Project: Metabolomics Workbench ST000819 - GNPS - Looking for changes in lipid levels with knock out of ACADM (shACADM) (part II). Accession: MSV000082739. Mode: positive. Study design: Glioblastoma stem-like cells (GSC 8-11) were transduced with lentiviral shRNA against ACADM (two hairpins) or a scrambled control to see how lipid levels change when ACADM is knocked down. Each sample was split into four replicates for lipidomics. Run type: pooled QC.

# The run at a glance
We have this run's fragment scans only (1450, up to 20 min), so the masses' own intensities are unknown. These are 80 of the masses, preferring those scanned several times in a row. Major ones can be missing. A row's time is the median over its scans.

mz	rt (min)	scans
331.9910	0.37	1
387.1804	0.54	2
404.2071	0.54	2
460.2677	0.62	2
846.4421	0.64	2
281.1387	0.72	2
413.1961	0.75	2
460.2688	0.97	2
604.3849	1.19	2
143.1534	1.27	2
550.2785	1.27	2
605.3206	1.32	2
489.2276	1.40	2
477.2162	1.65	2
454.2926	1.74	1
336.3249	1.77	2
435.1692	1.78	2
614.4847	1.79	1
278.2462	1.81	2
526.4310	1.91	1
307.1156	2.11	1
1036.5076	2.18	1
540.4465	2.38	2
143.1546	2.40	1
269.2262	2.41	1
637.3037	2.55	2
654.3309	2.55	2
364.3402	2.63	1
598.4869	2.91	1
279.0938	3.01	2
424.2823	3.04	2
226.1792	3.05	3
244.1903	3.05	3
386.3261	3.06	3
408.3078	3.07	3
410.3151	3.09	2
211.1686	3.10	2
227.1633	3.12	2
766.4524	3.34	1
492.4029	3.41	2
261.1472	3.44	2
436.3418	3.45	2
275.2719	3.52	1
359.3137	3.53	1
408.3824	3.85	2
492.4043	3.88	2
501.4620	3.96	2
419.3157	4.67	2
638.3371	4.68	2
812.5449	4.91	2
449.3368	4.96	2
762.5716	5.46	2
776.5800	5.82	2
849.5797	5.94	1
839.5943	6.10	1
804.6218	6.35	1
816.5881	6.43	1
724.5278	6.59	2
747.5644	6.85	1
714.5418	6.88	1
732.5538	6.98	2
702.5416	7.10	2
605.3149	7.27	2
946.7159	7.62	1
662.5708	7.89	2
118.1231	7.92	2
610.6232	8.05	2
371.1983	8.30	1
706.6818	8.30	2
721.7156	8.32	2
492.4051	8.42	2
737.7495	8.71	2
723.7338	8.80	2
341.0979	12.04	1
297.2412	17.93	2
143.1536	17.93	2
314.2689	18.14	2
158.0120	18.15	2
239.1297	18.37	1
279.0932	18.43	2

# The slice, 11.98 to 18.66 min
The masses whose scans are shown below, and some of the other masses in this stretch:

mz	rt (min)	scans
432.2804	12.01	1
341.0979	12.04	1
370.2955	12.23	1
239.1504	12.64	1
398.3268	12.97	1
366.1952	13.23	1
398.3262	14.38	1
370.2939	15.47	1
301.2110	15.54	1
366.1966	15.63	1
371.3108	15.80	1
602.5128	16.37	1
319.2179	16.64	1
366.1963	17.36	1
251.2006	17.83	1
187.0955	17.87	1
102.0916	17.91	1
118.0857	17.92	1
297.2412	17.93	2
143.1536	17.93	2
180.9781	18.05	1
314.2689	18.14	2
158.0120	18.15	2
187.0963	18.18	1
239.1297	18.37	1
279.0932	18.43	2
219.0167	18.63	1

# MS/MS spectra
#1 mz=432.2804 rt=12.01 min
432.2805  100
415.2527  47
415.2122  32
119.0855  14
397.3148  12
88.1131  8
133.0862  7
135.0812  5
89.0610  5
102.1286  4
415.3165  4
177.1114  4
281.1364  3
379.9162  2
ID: Neutral losses: NH3 to 415.2527. [M+NH4]+ of C18H38O10; a weak lead is Nonaethylene glycol, OCCOCCOCCOCCOCCOCCOCCOCCOCCO or something close to it. The call may need more than this one scan. (p = 0.51).
Structure candidates for C18H38O10 [M+NH4]+, most likely first:
Nonaethylene glycol, OCCOCCOCCOCCOCCOCCOCCOCCOCCO: 0.48
something else: 0.52

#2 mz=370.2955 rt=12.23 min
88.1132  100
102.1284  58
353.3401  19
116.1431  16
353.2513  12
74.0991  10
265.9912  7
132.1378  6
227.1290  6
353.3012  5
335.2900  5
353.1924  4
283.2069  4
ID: Fragments with one fitting formula: 132.1378 C7H18NO+, 116.1431 C7H18N+, 102.1284 C6H16N+. No formula scored well. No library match.

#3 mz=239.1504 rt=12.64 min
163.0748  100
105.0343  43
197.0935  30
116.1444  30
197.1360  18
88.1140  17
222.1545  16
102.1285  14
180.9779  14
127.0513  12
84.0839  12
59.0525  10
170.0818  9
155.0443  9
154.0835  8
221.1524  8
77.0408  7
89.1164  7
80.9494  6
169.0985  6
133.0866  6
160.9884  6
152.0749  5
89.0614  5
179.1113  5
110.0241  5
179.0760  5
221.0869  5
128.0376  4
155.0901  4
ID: Fragments with one fitting formula: 170.0818 C8H12NO3+, 133.0866 C6H13O3+, 116.1444 C7H18N+, 102.1285 C6H16N+. No formula scored well. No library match.

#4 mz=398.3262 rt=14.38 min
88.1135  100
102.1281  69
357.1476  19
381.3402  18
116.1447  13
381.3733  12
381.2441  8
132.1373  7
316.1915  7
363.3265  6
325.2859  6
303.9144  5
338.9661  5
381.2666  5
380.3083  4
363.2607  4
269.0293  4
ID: Fragments with one fitting formula: 132.1373 C7H18NO+, 102.1281 C6H16N+. No formula scored well. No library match.

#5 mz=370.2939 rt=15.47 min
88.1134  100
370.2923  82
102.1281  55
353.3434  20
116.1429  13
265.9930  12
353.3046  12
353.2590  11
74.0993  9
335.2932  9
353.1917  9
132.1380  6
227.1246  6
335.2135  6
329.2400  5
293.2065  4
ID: Fragments with one fitting formula: 132.1380 C7H18NO+, 116.1429 C7H18N+, 102.1281 C6H16N+. No formula scored well. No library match.

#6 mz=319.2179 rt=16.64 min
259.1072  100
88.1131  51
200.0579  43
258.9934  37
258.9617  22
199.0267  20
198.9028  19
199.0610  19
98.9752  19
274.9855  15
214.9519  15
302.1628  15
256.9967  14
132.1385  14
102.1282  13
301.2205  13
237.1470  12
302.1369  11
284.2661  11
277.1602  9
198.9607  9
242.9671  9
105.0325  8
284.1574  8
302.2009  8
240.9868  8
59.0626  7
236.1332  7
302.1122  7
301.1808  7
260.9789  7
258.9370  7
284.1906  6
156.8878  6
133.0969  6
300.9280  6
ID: Fragments with one fitting formula: 133.0969 C5H13N2O2+, 132.1385 C7H18NO+, 102.1282 C6H16N+, 88.1131 C5H14N+. No formula scored well. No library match.

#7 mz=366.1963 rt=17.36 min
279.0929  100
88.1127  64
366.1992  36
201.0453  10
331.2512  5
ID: Ranked ion formulas (unconfirmed): C25H24N3+, score 0.55. Under C25H24N3+: assigned product ions: 279.0929 C20H11N2+, 88.1127 C5H14N+. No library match.

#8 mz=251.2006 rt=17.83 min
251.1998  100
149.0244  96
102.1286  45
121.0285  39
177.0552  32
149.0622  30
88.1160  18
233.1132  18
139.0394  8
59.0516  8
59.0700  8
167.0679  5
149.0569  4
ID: Tentative composition C16H27O2+. Possibly formed in the source.

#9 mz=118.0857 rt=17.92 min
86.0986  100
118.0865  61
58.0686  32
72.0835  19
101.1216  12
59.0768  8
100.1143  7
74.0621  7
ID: Tentative composition C5H12NO2+. The call may need more than this one scan.

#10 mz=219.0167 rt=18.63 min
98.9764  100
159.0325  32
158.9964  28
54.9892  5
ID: Reads as metal adduct ion. (p = 0.66)

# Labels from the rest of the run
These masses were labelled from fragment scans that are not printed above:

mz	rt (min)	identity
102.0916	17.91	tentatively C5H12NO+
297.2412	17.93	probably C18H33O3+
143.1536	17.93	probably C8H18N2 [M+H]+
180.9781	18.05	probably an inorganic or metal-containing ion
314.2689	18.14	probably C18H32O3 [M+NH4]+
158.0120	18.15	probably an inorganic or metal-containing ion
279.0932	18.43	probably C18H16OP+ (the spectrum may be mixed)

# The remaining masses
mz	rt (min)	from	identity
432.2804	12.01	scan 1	tentatively Nonaethylene glycol or an isomer, C18H38O10 [M+NH4]+, usually a lab contaminant
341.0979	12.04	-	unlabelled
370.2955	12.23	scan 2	unlabelled
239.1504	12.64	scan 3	unlabelled
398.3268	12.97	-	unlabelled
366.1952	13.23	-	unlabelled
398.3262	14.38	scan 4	unlabelled
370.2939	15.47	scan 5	unlabelled
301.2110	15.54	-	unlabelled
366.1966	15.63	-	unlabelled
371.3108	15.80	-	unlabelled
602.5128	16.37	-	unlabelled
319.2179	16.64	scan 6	unlabelled
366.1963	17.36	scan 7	unlabelled
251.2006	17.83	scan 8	tentatively C16H27O2+
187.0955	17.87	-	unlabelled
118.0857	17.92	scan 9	tentatively C5H12NO2+
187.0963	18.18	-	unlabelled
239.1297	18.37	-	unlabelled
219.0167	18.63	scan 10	probably a metal adduct ion